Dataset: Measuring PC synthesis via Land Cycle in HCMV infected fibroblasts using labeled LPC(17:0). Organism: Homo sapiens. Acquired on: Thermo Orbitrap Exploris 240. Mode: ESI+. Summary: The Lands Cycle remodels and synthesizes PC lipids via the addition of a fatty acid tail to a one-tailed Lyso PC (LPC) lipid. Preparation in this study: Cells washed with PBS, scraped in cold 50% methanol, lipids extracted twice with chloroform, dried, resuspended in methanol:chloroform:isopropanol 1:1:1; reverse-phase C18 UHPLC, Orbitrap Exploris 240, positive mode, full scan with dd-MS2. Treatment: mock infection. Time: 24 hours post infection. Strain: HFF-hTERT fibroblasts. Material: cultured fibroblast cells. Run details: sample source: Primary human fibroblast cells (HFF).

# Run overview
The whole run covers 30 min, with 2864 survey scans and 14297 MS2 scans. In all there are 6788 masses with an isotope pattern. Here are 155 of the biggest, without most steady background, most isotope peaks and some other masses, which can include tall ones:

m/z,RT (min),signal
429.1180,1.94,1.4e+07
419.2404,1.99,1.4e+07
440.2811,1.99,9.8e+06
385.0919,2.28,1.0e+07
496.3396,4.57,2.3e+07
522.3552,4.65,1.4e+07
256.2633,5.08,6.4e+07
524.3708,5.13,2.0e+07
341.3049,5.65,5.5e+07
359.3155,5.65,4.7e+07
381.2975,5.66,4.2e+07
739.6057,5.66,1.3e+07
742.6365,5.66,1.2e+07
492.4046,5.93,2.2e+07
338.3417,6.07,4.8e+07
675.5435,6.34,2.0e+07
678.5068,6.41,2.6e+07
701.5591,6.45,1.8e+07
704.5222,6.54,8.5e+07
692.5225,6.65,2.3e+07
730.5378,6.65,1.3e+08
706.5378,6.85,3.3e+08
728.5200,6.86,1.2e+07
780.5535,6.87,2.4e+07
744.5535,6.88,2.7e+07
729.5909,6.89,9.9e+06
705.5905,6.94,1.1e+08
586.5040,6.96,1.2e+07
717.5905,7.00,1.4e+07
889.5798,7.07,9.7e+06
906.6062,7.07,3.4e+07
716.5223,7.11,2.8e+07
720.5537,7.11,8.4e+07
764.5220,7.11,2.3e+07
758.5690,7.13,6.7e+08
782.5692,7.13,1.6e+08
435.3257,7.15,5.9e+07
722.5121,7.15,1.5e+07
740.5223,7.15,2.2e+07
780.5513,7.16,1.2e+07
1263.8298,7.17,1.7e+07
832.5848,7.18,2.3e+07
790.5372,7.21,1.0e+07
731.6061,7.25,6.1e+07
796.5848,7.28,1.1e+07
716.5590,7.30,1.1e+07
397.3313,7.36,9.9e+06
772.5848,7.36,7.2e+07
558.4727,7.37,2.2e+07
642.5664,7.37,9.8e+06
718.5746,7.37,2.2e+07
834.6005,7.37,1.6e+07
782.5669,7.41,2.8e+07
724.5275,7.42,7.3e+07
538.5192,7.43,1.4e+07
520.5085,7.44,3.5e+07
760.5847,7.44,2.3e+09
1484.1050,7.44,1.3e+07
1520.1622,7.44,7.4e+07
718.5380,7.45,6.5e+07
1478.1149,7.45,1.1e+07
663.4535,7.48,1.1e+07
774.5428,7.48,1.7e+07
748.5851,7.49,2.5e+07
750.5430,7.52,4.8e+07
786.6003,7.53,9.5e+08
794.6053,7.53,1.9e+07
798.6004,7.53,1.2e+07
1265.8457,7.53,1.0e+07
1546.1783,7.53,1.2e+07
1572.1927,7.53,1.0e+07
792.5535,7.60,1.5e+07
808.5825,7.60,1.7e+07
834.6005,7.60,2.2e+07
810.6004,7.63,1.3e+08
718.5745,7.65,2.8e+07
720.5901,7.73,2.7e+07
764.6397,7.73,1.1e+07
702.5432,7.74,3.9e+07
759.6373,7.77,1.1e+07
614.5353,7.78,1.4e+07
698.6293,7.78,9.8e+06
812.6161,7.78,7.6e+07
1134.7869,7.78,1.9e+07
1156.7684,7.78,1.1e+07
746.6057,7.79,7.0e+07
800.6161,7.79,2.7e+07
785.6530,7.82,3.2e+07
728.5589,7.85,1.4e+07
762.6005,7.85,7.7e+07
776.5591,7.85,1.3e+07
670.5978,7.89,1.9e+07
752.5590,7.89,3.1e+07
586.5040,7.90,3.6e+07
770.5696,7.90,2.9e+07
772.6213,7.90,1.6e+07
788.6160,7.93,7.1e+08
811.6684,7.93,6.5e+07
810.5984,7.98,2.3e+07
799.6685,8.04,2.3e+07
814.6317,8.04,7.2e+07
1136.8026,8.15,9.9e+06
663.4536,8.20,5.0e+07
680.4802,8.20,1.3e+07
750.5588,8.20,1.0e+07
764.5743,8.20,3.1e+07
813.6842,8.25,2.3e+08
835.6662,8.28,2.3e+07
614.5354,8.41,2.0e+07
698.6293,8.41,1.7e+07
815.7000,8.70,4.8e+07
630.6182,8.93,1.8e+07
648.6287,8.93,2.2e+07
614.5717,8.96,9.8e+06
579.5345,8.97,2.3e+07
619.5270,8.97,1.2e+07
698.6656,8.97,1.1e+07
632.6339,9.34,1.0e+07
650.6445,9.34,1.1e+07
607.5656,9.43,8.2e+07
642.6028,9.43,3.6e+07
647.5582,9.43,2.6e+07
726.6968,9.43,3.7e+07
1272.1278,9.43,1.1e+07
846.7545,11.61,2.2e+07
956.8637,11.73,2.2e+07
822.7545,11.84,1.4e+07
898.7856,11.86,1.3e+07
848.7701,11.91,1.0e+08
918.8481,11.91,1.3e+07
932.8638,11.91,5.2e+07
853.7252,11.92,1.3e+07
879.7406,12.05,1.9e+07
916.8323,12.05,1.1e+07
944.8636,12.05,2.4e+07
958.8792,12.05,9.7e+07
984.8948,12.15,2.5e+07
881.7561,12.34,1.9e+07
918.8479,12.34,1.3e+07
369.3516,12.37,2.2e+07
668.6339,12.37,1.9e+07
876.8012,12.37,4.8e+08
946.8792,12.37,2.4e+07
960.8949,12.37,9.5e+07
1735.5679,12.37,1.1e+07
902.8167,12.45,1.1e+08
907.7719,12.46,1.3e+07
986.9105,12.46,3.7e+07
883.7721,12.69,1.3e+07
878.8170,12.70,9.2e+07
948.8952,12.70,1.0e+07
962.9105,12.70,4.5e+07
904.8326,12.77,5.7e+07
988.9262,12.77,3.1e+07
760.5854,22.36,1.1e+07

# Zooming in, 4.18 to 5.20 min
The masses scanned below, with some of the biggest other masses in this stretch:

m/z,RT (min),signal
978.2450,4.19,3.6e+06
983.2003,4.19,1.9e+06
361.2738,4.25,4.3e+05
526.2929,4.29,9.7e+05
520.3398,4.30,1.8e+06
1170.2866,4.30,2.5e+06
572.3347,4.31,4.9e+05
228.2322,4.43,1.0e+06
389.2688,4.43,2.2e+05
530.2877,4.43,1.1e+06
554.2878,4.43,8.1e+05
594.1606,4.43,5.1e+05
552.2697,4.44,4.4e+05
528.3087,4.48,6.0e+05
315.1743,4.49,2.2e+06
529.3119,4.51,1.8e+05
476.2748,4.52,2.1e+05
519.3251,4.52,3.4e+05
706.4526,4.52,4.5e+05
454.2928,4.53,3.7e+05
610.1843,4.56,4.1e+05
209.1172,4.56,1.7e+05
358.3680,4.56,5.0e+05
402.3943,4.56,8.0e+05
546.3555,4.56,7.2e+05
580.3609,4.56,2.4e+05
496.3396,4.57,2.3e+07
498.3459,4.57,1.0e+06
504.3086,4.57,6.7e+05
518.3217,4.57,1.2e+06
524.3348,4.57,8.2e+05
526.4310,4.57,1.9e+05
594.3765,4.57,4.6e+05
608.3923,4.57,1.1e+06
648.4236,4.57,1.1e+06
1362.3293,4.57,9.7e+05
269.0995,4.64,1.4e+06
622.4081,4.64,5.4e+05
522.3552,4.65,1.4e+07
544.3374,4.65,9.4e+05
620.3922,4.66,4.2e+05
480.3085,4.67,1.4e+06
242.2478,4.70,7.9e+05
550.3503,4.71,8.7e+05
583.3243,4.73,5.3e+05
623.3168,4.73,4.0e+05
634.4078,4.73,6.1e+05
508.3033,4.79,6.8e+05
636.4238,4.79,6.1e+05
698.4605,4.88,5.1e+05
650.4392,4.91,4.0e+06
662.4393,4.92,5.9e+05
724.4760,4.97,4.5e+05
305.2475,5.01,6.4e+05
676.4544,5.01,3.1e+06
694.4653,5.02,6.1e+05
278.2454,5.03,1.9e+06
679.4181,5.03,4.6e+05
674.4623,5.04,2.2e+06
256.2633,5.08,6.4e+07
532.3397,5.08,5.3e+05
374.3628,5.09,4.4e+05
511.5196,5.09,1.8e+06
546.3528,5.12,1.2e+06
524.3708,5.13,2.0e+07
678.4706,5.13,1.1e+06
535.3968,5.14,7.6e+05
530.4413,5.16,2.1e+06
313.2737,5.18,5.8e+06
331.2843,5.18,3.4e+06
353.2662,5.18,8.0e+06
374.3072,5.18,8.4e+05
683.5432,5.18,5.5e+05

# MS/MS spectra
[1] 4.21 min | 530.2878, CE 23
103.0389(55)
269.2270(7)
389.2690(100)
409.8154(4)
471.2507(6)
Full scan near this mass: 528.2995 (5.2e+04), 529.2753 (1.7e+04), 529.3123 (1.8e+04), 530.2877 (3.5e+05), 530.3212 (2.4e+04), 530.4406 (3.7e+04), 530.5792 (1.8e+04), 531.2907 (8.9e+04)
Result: Tentative composition C26H45NO8P+. Class: Glycerophospholipids.
Annotated peaks: 103.0389 C4H7O3+; 269.2270 C20H29+; 389.2690 C24H37O4+ (C2H8NO4P lost); 471.2507 C24H40O7P+ (C2H5NO lost)

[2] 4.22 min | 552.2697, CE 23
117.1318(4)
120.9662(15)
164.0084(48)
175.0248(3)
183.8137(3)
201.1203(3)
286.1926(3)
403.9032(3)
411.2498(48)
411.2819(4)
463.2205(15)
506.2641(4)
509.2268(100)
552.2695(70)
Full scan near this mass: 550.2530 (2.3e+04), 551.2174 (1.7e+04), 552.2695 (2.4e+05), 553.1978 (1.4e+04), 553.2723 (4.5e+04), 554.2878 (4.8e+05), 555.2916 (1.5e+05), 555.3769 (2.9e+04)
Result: Tentative composition C26H44NNaO8P+.
Annotated peaks: 164.0084 C2H8NNaO4P+; 411.2498 C24H36NaO4+ (C2H8NO4P lost); 463.2205 C23H37NaO6P+ (C3H7NO2 lost); 509.2268 C24H39NaO8P+ (C2H5N lost); 552.2695 precursor

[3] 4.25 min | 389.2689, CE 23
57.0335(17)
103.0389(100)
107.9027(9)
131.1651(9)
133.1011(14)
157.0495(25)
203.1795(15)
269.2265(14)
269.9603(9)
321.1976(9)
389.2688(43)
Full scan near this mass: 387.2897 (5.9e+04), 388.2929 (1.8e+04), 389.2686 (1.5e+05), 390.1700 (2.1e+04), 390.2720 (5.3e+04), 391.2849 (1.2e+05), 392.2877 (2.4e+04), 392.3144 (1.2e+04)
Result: Comes out with scan 1, which has this ion among its fragments, so it may be a piece formed before the scan. From this scan alone: The ion is C24H37O4+. A better scan would help confirm this.
Annotated peaks: 57.0335 C3H5O+; 103.0389 C4H7O3+; 133.1011 C10H13+; 157.0495 C7H9O4+; 203.1795 C15H23+ (C9H14O4 lost); 269.2265 C20H29+ (C4H8O4 lost); 389.2688 precursor

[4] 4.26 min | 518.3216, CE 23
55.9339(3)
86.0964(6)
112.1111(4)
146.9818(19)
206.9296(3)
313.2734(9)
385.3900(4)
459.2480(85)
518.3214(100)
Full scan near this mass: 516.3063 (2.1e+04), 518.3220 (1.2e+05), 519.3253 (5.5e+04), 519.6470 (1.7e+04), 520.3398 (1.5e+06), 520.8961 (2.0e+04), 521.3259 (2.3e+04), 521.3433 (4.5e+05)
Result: A weak lead: LPC 16:0, C24H50NO7P, [M+Na]+.
Annotated peaks: 86.0964 C5H12N+; 112.1111 C7H14N+; 146.9818 C2H5NaO4P+; 313.2734 C19H37O3+; 459.2480 C21H41NaO7P+ (C3H9N lost); 518.3214 precursor

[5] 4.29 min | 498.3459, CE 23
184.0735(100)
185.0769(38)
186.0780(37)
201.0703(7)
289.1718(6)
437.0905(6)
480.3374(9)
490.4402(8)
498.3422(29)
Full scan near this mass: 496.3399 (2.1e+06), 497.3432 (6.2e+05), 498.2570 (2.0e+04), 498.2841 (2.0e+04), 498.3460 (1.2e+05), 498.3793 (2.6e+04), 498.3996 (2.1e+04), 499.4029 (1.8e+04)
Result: Tentative composition C24H51NO7P+. The selected precursor is its M+2 isotope peak.

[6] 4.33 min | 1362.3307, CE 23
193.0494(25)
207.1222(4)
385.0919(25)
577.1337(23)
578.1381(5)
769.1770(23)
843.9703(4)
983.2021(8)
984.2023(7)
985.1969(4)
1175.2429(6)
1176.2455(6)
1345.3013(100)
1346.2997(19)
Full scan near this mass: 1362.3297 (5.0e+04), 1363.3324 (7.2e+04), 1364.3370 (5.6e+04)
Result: Tentatively O=C1OCCOC(=O)c2ccc(cc2)C(=O)OCCOC(=O)c2ccc(cc2)C(=O)OCCOC(=O)c2ccc(cc2)C(=O)OCCOC(=O)c2ccc(cc2)C(=O)OCCOC(=O)c2ccc(cc2)C(=O)OCCOC(=O)c2ccc(cc2)C(=O)OCCOC(=O)c2ccc1cc2 or a related isomer (C70H56O28, [M+NH4]+).
Possible structures for C70H56O28 [M+NH4]+ (probability): O=C1OCCOC(=O)c2ccc(cc2)C(=O)OCCOC(=O)c2ccc(cc2)C(=O)OCCOC(=O)c2ccc(cc2)C(=O)OCCOC(=O)c2ccc(cc2)C(=O)OCCOC(=O)c2ccc(cc2)C(=O)OCCOC(=O)c2ccc(cc2)C(=O)OCCOC(=O)c2ccc1cc2, p=18%; something else, p=82%
Annotated peaks: 193.0494 C10H9O4+; 385.0919 C20H17O8+; 983.2021 C52H39O20+; 984.2023 C44H42NO25+; 1175.2429 C62H47O24+ (C8H13NO4 lost); 1345.3013 C70H57O28+ (NH3 lost); 1346.2997 C69H56NO28+ (CH4 lost)

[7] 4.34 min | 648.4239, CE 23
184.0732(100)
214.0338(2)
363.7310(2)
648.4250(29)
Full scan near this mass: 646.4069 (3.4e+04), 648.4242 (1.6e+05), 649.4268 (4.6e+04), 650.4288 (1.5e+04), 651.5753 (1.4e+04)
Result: Ion C33H63NO9P+, likely [M+H-H2O]+ of C33H64NO10P; structure open. A better scan would help confirm this.
Annotated peaks: 184.0732 C5H15NO4P+; 648.4250 precursor

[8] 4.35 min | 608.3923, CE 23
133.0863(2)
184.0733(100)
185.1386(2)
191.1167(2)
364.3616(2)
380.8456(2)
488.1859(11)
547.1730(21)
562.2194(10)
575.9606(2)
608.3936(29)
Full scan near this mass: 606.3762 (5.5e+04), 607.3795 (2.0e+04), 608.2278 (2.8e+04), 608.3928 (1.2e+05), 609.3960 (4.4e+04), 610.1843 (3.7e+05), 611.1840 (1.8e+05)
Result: Likely the lipid PC 22:1;O (C30H58NO9P, [M+H]+).
Annotated peaks: 184.0733 C5H15NO4P+; 608.3936 precursor

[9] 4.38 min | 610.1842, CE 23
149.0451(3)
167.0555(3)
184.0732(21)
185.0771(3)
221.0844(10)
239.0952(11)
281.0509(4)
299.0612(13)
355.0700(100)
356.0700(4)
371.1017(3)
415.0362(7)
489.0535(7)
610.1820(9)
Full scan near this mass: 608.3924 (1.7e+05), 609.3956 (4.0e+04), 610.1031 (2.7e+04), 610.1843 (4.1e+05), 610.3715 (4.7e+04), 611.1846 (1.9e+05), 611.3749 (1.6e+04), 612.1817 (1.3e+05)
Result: Likely siloxane background ion.

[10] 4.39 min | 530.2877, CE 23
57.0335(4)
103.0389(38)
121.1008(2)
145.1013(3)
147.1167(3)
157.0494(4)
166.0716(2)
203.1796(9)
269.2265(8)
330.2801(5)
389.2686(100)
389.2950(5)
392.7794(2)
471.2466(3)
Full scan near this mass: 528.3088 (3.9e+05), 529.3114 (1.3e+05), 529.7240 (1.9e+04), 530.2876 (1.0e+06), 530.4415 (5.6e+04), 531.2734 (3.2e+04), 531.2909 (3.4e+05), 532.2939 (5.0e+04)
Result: The ion is C26H45NO8P+. Class: Glycerophospholipids.
Annotated peaks: 57.0335 C3H5O+; 103.0389 C4H7O3+; 203.1796 C15H23+; 269.2265 C20H29+; 389.2686 C24H37O4+ (C2H8NO4P lost)

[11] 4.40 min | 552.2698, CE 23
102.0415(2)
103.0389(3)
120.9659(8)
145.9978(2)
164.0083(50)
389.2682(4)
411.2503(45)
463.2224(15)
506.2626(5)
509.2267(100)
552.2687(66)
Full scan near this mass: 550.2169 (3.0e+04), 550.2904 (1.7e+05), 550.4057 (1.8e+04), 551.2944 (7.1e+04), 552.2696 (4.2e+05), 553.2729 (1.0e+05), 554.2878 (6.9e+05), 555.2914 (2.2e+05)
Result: Ion C26H44NNaO8P+, likely [M+Na]+ of C26H44NO8P; structure open. Class: Glycerophospholipids.
Possible structures for C26H44NO8P [M+Na]+ (probability): CCCCCC=CCC=CCC=CCC=CCCCC(=O)OC(COC=O)COP(=O)(O)OCCN (in silico), p=14%; CCCCCC=CCC=CCC=CCC=CCCCC(=O)OCC(COP(=O)(O)OCCN)OC=O (in silico), p=6%; something else, p=80%
Annotated peaks: 164.0083 C2H8NNaO4P+; 411.2503 C24H36NaO4+ (C2H8NO4P lost); 463.2224 C23H37NaO6P+ (C3H7NO2 lost); 506.2626 C25H42NNaO6P+ (CH2O2 lost); 509.2267 C24H39NaO8P+ (C2H5N lost); 552.2687 precursor

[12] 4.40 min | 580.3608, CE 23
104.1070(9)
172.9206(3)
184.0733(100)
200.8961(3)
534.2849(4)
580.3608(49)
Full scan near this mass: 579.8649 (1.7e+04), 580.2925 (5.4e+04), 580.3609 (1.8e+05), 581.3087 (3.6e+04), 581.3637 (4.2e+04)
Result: Tentative composition C28H55NO9P+. Class: Glycerophospholipids.
Annotated peaks: 104.1070 C5H14NO+; 184.0733 C5H15NO4P+; 580.3608 precursor

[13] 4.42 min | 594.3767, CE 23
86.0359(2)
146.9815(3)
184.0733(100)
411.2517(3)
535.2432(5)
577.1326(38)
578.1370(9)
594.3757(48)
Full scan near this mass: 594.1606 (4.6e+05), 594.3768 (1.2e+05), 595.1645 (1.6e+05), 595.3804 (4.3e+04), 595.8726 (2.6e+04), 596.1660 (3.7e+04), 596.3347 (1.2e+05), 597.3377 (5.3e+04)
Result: A weak lead: PC 21:1;O, C29H56NO9P, [M+H]+. The spectrum may be mixed.
Annotated peaks: 184.0733 C5H15NO4P+; 594.3757 precursor

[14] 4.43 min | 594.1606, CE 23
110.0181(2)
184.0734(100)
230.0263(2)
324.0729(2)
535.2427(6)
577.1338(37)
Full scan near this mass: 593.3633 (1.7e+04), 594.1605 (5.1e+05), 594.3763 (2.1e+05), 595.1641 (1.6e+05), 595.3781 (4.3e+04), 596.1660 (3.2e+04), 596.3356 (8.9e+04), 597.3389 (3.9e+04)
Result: Precursor loses NH3 to 577.1338. Tentative formulas, best first: C31H32NO7S2+, score 0.25; C25H31F3NO10S+, score 0.20. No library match.

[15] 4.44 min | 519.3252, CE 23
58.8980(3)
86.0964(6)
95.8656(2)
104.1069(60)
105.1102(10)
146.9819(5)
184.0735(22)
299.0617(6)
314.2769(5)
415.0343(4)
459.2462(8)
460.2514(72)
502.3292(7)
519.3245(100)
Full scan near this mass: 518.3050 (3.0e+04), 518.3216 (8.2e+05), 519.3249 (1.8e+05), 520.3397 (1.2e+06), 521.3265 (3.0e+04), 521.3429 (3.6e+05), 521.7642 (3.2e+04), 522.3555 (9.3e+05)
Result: The ion is C24H50NNaO7P+. The selected precursor is its M+1 isotope peak.

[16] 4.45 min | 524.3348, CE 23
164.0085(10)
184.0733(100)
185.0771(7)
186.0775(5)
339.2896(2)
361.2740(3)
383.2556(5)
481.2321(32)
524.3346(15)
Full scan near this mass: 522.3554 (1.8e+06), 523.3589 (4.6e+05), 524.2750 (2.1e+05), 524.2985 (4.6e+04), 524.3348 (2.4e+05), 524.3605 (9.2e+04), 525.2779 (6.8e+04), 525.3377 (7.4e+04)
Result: Ion C25H51NO8P+, likely [M+H]+ of C25H50NO8P; structure open. Class: Glycerophospholipids.
Annotated peaks: 184.0733 C5H15NO4P+; 383.2556 C18H40O6P+ (C7H11NO2 lost); 524.3346 precursor

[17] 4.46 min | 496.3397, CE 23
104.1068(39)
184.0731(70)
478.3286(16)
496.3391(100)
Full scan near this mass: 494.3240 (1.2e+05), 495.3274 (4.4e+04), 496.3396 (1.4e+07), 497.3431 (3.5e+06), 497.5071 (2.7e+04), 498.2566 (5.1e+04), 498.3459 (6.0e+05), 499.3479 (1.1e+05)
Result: Appears at about the same time as scan 4, and together they fit one molecule, C24H50NO7P, as [M+Na]+ there and [M+H]+ here. That would make the ion C24H51NO7P+.
Annotated peaks: 104.1068 C5H14NO+; 184.0731 C5H15NO4P+; 478.3286 C24H49NO6P+ (H2O lost); 496.3391 precursor

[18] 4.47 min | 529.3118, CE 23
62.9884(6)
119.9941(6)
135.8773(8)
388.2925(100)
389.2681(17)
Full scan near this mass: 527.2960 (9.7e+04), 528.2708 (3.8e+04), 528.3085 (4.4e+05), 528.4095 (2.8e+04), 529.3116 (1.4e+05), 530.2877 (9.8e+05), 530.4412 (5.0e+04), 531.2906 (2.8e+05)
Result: Tentative composition C27H47NO7P+. The selected precursor is its M+1 isotope peak.

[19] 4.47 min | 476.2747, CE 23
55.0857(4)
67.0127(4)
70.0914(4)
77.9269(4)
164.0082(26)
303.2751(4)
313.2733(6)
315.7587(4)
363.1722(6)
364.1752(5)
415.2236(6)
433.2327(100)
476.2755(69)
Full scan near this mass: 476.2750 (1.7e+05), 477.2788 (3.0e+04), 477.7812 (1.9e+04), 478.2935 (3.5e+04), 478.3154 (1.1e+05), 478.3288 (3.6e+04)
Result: A weak lead: LPE 16:0, C21H44NO7P, [M+Na]+.
Annotated peaks: 164.0082 C2H8NNaO4P+; 313.2733 C19H37O3+ (C2H7NNaO4P lost); 433.2327 C19H39NaO7P+ (C2H5N lost); 476.2755 precursor

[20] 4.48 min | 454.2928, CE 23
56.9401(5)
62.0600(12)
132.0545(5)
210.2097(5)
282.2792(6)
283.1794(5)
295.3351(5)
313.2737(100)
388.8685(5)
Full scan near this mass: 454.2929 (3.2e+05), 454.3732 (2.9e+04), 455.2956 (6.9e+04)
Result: Comes out with scan 19, and the two masses fit one molecule, C21H44NO7P, as [M+Na]+ there and [M+H]+ here. Level 3: LPE 16:0 | C21H44NO7P | [M+H]+.
Annotated peaks: 62.0600 C2H8NO+; 282.2792 C18H36NO+ (C3H9O6P lost); 313.2737 C19H37O3+ (C2H8NO4P lost)

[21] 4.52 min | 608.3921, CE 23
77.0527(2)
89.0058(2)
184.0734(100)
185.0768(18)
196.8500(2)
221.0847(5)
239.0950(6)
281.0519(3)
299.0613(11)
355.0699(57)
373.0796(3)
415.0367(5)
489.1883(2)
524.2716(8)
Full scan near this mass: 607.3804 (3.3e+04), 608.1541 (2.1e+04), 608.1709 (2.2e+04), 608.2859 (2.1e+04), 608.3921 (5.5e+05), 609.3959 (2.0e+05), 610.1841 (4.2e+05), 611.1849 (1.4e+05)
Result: Likely siloxane background ion.

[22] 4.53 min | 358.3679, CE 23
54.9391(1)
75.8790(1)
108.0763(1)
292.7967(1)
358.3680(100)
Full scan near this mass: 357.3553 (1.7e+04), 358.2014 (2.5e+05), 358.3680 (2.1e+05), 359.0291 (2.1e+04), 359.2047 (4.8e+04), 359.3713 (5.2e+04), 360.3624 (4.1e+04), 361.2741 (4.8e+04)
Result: Tentative composition C22H48NO2+. The spectrum may be mixed.

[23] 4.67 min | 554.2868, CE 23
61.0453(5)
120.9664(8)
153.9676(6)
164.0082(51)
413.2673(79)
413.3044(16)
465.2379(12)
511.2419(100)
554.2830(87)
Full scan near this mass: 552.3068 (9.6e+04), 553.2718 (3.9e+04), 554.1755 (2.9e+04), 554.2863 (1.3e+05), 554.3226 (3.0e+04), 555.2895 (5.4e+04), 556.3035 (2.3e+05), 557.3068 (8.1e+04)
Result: Ion C26H46NNaO8P+, likely [M+Na]+ of C26H46NO8P; structure open.
Annotated peaks: 164.0082 C2H8NNaO4P+; 465.2379 C23H39NaO6P+ (C3H7NO2 lost); 511.2419 C24H41NaO8P+ (C2H5N lost); 554.2830 precursor

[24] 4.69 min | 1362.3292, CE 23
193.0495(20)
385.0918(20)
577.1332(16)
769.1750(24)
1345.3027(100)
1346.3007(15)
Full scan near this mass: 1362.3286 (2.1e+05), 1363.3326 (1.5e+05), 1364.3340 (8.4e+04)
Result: Tentatively O=C1OCCOC(=O)c2ccc(cc2)C(=O)OCCOC(=O)c2ccc(cc2)C(=O)OCCOC(=O)c2ccc(cc2)C(=O)OCCOC(=O)c2ccc(cc2)C(=O)OCCOC(=O)c2ccc(cc2)C(=O)OCCOC(=O)c2ccc(cc2)C(=O)OCCOC(=O)c2ccc1cc2 or a related isomer (C70H56O28, [M+NH4]+).
Possible structures for C70H56O28 [M+NH4]+ (probability): O=C1OCCOC(=O)c2ccc(cc2)C(=O)OCCOC(=O)c2ccc(cc2)C(=O)OCCOC(=O)c2ccc(cc2)C(=O)OCCOC(=O)c2ccc(cc2)C(=O)OCCOC(=O)c2ccc(cc2)C(=O)OCCOC(=O)c2ccc(cc2)C(=O)OCCOC(=O)c2ccc1cc2, p=18%; something else, p=82%
Annotated peaks: 193.0495 C10H9O4+; 385.0918 C20H17O8+; 1345.3027 C70H57O28+ (NH3 lost); 1346.3007 C69H56NO28+ (CH4 lost)

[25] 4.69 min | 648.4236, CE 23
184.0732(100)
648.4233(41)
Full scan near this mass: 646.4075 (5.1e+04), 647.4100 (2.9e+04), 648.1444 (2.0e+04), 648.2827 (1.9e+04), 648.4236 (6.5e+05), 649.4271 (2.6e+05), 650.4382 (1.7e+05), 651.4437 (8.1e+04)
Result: Ion C33H63NO9P+, likely [M+H-H2O]+ of C33H64NO10P; structure open. A better scan would help confirm this.
Annotated peaks: 184.0732 C5H15NO4P+; 648.4233 precursor

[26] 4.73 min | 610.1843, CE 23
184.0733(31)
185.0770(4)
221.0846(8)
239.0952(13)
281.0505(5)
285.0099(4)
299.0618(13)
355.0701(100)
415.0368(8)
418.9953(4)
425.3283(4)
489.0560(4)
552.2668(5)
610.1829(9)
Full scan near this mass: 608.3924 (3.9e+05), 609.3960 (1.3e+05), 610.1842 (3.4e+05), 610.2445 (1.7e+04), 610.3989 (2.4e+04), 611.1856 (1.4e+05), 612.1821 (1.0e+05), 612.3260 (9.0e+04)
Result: Likely siloxane background ion.

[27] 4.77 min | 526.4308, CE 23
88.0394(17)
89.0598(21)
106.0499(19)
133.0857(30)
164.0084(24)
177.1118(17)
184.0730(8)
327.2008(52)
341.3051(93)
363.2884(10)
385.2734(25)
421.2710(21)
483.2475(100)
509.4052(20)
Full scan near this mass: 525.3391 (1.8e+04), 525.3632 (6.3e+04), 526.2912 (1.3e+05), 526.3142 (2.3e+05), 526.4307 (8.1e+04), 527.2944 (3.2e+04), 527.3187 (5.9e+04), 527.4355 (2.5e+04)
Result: Ion C27H60NO8+, likely [M+NH4]+ of C27H56O8; structure open. Much of the strong signal is not assigned to this ion. The spectrum may be mixed.

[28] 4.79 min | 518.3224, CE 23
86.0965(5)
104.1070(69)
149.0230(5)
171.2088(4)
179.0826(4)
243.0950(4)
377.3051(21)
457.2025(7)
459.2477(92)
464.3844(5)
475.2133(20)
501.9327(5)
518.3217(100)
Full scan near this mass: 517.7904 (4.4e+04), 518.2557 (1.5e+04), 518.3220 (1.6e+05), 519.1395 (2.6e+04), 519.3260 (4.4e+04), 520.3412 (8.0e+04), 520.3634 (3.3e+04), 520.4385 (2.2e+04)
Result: A weak lead: LPC 16:0, C24H50NO7P, [M+Na]+.
Annotated peaks: 86.0965 C5H12N+; 104.1070 C5H14NO+; 149.0230 C8H5O3+; 459.2477 C21H41NaO7P+ (C3H9N lost); 518.3217 precursor

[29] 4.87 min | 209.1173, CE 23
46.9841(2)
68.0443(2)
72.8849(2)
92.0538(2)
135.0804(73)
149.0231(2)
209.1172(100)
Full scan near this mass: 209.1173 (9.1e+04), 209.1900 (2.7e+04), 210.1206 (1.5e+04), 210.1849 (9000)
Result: Tentative composition C12H17O3+.
Annotated peaks: 135.0804 C9H11O+ (C3H6O2 lost); 209.1172 precursor

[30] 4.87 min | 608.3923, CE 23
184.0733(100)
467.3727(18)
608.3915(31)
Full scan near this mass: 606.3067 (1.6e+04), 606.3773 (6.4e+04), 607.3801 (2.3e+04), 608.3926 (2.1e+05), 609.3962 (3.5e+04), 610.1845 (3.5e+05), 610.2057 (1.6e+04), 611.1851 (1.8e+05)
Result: Tentative composition C30H59NO9P+. Class: Glycerophospholipids.
Annotated peaks: 184.0733 C5H15NO4P+; 467.3727 C28H51O5+ (C2H8NO4P lost); 608.3915 precursor

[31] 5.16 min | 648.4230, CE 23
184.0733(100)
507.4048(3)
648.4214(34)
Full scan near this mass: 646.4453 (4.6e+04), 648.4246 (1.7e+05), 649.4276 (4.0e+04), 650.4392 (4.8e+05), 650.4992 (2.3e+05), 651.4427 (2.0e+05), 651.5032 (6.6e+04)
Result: Tentative composition C33H63NO9P+.
Annotated peaks: 184.0733 C5H15NO4P+; 648.4214 precursor

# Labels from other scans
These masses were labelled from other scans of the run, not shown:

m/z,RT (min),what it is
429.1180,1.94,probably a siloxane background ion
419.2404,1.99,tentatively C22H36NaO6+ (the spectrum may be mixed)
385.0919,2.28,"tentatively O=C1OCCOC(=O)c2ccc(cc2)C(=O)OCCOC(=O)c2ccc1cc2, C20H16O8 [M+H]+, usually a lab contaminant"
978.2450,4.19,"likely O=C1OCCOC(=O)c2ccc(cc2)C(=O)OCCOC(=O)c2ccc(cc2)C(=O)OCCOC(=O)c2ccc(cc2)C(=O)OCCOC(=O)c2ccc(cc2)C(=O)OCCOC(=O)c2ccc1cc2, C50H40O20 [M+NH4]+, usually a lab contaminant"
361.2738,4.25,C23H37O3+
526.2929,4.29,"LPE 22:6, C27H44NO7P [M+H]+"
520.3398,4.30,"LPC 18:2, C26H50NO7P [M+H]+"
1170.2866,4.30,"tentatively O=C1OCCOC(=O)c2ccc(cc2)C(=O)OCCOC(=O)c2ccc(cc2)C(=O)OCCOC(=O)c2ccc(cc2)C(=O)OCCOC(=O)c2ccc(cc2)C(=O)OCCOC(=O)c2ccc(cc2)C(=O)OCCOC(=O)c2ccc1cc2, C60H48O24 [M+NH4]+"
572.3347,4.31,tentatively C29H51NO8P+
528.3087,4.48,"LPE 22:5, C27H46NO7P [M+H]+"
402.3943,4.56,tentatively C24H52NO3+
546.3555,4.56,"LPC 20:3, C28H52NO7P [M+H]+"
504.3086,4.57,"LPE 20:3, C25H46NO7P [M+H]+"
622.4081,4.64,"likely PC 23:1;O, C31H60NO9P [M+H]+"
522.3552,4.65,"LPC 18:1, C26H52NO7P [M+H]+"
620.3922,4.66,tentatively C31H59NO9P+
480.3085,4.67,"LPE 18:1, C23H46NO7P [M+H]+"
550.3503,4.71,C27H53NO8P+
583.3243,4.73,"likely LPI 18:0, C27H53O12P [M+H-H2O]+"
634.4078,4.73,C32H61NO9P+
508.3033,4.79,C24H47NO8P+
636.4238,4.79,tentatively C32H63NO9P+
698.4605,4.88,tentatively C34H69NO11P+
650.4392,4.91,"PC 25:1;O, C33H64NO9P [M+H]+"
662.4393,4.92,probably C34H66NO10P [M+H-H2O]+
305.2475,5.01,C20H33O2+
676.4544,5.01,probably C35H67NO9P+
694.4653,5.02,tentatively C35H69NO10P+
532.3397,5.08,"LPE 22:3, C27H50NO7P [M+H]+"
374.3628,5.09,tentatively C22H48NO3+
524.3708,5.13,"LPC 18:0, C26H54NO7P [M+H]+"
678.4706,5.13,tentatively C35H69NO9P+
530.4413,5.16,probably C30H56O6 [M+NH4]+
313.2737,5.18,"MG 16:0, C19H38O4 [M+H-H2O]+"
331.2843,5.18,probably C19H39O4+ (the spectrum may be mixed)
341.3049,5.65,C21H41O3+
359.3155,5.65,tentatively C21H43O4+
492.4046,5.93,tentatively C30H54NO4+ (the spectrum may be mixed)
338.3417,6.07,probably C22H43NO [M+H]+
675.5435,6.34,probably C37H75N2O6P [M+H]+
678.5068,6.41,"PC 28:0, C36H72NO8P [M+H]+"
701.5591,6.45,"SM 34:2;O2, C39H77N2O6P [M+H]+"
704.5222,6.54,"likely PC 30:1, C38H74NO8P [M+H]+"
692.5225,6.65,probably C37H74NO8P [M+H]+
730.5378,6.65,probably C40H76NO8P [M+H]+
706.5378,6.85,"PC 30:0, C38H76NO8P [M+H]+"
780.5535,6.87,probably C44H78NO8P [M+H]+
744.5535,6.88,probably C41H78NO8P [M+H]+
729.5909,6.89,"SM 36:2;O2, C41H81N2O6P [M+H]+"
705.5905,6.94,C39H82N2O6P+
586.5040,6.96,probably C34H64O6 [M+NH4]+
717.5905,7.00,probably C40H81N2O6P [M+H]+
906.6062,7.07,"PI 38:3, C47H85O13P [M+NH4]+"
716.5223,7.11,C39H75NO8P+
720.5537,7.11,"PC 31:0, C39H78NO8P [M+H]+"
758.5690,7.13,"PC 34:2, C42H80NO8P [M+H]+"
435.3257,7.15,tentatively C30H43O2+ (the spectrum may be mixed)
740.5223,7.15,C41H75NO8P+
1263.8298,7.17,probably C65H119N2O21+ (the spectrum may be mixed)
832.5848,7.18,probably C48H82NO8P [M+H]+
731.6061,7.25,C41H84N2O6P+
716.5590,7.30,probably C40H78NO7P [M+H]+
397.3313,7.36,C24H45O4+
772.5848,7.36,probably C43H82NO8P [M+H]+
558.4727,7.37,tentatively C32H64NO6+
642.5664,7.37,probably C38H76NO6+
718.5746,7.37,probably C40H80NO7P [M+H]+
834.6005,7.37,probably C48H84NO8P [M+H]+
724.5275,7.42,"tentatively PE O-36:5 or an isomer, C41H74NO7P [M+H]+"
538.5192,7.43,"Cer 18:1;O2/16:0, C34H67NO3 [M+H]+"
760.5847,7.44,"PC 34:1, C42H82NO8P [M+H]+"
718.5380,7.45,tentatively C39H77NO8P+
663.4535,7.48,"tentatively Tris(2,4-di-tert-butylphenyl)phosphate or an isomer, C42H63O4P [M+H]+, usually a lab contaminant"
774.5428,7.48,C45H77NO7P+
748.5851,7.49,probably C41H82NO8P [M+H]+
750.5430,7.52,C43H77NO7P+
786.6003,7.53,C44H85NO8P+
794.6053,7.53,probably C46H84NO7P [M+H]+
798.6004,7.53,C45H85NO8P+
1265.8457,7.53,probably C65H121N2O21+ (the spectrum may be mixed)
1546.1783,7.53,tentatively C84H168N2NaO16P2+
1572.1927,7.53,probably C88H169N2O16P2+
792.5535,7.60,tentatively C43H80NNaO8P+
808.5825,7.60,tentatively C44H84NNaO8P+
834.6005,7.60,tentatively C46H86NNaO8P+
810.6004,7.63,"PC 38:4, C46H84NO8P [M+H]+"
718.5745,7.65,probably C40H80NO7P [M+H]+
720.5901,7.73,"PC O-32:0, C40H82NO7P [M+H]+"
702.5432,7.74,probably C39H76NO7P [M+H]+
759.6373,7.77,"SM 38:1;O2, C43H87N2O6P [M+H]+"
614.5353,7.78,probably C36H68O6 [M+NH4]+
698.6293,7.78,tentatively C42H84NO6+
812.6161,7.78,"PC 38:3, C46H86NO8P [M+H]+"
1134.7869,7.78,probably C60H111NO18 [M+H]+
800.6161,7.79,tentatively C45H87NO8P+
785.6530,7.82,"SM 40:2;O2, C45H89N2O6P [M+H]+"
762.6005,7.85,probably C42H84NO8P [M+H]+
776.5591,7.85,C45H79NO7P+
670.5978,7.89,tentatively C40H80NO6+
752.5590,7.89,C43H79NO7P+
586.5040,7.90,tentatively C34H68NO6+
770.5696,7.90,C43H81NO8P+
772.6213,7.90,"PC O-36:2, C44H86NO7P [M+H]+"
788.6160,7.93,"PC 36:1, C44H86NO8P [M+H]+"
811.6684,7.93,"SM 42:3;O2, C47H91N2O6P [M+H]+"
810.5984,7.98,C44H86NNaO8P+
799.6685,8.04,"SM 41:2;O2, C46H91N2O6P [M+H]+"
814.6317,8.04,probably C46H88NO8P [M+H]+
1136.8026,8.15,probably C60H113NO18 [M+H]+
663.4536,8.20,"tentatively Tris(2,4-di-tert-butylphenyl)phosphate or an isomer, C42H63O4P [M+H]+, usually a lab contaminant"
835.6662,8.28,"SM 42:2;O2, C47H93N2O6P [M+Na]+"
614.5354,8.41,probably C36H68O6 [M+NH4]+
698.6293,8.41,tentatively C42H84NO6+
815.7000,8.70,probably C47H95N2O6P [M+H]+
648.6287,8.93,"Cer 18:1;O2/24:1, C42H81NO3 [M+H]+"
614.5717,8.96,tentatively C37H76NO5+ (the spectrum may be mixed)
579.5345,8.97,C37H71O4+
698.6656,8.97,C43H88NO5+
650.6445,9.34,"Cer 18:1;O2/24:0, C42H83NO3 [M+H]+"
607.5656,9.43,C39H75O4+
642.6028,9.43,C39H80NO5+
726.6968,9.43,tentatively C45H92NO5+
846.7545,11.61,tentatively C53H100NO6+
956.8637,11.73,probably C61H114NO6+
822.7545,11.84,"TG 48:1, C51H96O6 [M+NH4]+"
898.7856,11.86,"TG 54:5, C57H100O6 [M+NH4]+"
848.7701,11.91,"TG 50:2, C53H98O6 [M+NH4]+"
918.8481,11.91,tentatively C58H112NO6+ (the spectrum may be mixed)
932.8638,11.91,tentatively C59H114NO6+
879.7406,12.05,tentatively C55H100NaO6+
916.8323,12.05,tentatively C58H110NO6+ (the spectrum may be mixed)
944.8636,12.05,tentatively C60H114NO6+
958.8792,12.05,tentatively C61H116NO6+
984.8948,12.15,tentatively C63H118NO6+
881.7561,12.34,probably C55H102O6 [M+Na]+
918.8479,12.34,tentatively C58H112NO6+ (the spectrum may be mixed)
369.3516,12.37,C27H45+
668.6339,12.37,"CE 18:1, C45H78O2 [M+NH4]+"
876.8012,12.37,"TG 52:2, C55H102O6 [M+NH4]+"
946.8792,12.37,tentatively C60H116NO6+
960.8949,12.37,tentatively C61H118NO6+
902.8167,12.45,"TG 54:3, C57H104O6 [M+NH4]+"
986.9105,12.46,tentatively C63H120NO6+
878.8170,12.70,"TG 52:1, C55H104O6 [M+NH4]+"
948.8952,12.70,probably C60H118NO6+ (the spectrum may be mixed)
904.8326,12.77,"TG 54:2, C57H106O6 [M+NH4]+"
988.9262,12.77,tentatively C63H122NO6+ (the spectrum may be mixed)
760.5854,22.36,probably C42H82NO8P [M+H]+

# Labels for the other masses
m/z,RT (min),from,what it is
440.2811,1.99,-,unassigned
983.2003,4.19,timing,"probably [M+Na]+ of the molecule that gives 978.2450 (C50H40O20), usually a lab contaminant"
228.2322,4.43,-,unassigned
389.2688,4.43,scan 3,probably C24H37O4+
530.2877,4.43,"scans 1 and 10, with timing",probably [M+H]+ of the molecule that gives 552.2697 (C26H44NO8P)
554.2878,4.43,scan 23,probably C26H46NO8P [M+Na]+
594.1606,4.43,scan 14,unassigned
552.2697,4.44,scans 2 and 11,probably C26H44NO8P [M+Na]+
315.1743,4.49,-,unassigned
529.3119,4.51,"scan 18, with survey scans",probably an isotope peak of 528.3087
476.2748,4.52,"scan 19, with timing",probably [M+Na]+ of the molecule that gives 454.2928 (LPE 16:0)
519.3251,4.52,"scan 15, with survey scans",probably an isotope peak of 518.3217
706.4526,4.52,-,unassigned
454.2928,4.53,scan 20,"LPE 16:0, C21H44NO7P [M+H]+"
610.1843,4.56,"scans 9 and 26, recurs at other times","probably a siloxane background ion (perhaps background, or a peak's tail)"
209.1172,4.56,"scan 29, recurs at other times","tentatively C12H17O3+ (perhaps background, or a peak's tail)"
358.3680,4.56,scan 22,tentatively C22H48NO2+ (the spectrum may be mixed)
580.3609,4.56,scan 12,tentatively C28H55NO9P+
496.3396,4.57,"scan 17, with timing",probably [M+H]+ of the molecule that gives 518.3217 (tentatively LPC 16:0)
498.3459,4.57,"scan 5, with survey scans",probably an isotope peak of 496.3396
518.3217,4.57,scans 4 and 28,"tentatively LPC 16:0, C24H50NO7P [M+Na]+"
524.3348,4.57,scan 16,probably C25H50NO8P [M+H]+
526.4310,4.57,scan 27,probably C27H56O8 [M+NH4]+ (the spectrum may be mixed)
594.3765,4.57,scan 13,"tentatively PC 21:1;O, C29H56NO9P [M+H]+ (the spectrum may be mixed)"
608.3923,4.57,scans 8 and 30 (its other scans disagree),"likely PC 22:1;O, C30H58NO9P [M+H]+"
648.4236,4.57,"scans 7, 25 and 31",probably C33H64NO10P [M+H-H2O]+
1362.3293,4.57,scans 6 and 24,"tentatively O=C1OCCOC(=O)c2ccc(cc2)C(=O)OCCOC(=O)c2ccc(cc2)C(=O)OCCOC(=O)c2ccc(cc2)C(=O)OCCOC(=O)c2ccc(cc2)C(=O)OCCOC(=O)c2ccc(cc2)C(=O)OCCOC(=O)c2ccc(cc2)C(=O)OCCOC(=O)c2ccc1cc2 or an isomer, C70H56O28 [M+NH4]+"
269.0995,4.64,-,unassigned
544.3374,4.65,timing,probably [M+Na]+ of the molecule that gives 522.3552 (LPC 18:1)
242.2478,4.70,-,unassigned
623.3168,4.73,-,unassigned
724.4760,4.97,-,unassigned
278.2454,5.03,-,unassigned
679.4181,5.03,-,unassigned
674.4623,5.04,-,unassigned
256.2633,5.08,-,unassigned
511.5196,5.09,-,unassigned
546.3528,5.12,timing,probably [M+Na]+ of the molecule that gives 524.3708 (LPC 18:0)
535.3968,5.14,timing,probably [M+Na]+ of the molecule that gives 530.4413 (C30H56O6)
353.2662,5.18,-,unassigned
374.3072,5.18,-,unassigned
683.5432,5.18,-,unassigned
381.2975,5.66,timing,probably [M+Na]+ of the molecule that gives 359.3155 (tentatively C21H42O4)
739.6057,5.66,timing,probably [2M+Na]+ of the molecule that gives 359.3155 (tentatively C21H42O4)
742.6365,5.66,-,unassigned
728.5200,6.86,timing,probably [M+Na]+ of the molecule that gives 706.5378 (PC 30:0)
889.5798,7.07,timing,probably [M+H]+ of the molecule that gives 906.6062 (PI 38:3)
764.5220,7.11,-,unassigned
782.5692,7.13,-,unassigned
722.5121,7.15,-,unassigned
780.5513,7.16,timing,probably [M+Na]+ of the molecule that gives 758.5690 (PC 34:2)
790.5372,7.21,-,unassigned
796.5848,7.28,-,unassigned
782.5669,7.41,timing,probably [M+Na]+ of the molecule that gives 760.5847 (PC 34:1)
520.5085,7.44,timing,probably [M+H-H2O]+ of the molecule that gives 538.5192 (Cer 18:1;O2/16:0)
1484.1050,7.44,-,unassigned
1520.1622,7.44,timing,probably [2M+H]+ of the molecule that gives 760.5847 (PC 34:1)
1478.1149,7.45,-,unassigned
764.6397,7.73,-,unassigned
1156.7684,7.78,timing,probably [M+Na]+ of the molecule that gives 1134.7869 (C60H111NO18)
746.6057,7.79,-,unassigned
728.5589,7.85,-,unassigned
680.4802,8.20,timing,"probably [M+NH4]+ of the molecule that gives 663.4536 (tentatively Tris(2,4-di-tert-butylphenyl)phosphate or an isomer), usually a lab contaminant"
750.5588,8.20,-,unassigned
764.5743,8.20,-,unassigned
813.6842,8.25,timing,probably [M+H]+ of the molecule that gives 835.6662 (SM 42:2;O2)
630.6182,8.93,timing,probably [M+H-H2O]+ of the molecule that gives 648.6287 (Cer 18:1;O2/24:1)
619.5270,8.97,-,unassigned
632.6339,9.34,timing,probably [M+H-H2O]+ of the molecule that gives 650.6445 (Cer 18:1;O2/24:0)
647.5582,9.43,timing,probably [M+Na]+ of the molecule that gives 642.6028 (C39H76O5)
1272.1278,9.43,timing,probably [2M+Na]+ of the molecule that gives 642.6028 (C39H76O5)
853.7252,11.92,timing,probably [M+Na]+ of the molecule that gives 848.7701 (TG 50:2)
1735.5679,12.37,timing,probably [2M+NH4]+ of the molecule that gives 876.8012 (TG 52:2)
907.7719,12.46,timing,probably [M+Na]+ of the molecule that gives 902.8167 (TG 54:3)
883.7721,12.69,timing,probably [M+Na]+ of the molecule that gives 878.8170 (TG 52:1)
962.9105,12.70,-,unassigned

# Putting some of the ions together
- At 4.19 min, 2 masses probably come from one molecule, likely O=C1OCCOC(=O)c2ccc(cc2)C(=O)OCCOC(=O)c2ccc(cc2)C(=O)OCCOC(=O)c2ccc(cc2)C(=O)OCCOC(=O)c2ccc(cc2)C(=O)OCCOC(=O)c2ccc1cc2 (C50H40O20), usually a lab contaminant: 978.2450 [M+NH4]+ and 983.2003 [M+Na]+.
- At 4.44 min, 2 masses probably come from one molecule, C26H44NO8P: 552.2697 [M+Na]+ and 530.2877 [M+H]+.
- At 4.53 min, 2 masses probably come from one molecule, LPE 16:0 (C21H44NO7P): 454.2928 [M+H]+ and 476.2748 [M+Na]+.
- At 4.57 min, 2 masses probably come from one molecule, tentatively LPC 16:0 (C24H50NO7P): 518.3217 [M+Na]+ and 496.3396 [M+H]+.
- At 4.65 min, 2 masses probably come from one molecule, LPC 18:1 (C26H52NO7P): 522.3552 [M+H]+ and 544.3374 [M+Na]+.
- At 5.13 min, 2 masses probably come from one molecule, LPC 18:0 (C26H54NO7P): 524.3708 [M+H]+ and 546.3528 [M+Na]+.
- At 5.16 min, 2 masses probably come from one molecule, C30H56O6: 530.4413 [M+NH4]+ and 535.3968 [M+Na]+.
- At 5.65 min, 3 masses probably come from one molecule, C21H42O4: 359.3155 [M+H]+, 381.2975 [M+Na]+ and 739.6057 [2M+Na]+.
- At 6.85 min, 2 masses probably come from one molecule, PC 30:0 (C38H76NO8P): 706.5378 [M+H]+ and 728.5200 [M+Na]+.
- At 7.07 min, 2 masses probably come from one molecule, PI 38:3 (C47H85O13P): 906.6062 [M+NH4]+ and 889.5798 [M+H]+.
- At 7.13 min, 2 masses probably come from one molecule, PC 34:2 (C42H80NO8P): 758.5690 [M+H]+ and 780.5513 [M+Na]+.
- At 7.43 min, 2 masses probably come from one molecule, Cer 18:1;O2/16:0 (C34H67NO3): 538.5192 [M+H]+ and 520.5085 [M+H-H2O]+.
- At 7.44 min, 3 masses probably come from one molecule, PC 34:1 (C42H82NO8P): 760.5847 [M+H]+, 782.5669 [M+Na]+ and 1520.1622 [2M+H]+.
- At 7.78 min, 2 masses probably come from one molecule, C60H111NO18: 1134.7869 [M+H]+ and 1156.7684 [M+Na]+.
- At 8.20 min, 2 masses probably come from one molecule, tentatively Tris(2,4-di-tert-butylphenyl)phosphate or an isomer (C42H63O4P), usually a lab contaminant: 663.4536 [M+H]+ and 680.4802 [M+NH4]+.
- At 8.28 min, 2 masses probably come from one molecule, SM 42:2;O2 (C47H93N2O6P): 835.6662 [M+Na]+ and 813.6842 [M+H]+.
- At 8.93 min, 2 masses probably come from one molecule, Cer 18:1;O2/24:1 (C42H81NO3): 648.6287 [M+H]+ and 630.6182 [M+H-H2O]+.
- At 9.34 min, 2 masses probably come from one molecule, Cer 18:1;O2/24:0 (C42H83NO3): 650.6445 [M+H]+ and 632.6339 [M+H-H2O]+.
- At 9.43 min, 3 masses probably come from one molecule, C39H76O5: 642.6028 [M+NH4]+, 647.5582 [M+Na]+ and 1272.1278 [2M+Na]+.
- At 11.91 min, 2 masses probably come from one molecule, TG 50:2 (C53H98O6): 848.7701 [M+NH4]+ and 853.7252 [M+Na]+.
- At 12.37 min, 2 masses probably come from one molecule, TG 52:2 (C55H102O6): 876.8012 [M+NH4]+ and 1735.5679 [2M+NH4]+.
- At 12.45 min, 2 masses probably come from one molecule, TG 54:3 (C57H104O6): 902.8167 [M+NH4]+ and 907.7719 [M+Na]+.
- At 12.70 min, 2 masses probably come from one molecule, TG 52:1 (C55H104O6): 878.8170 [M+NH4]+ and 883.7721 [M+Na]+.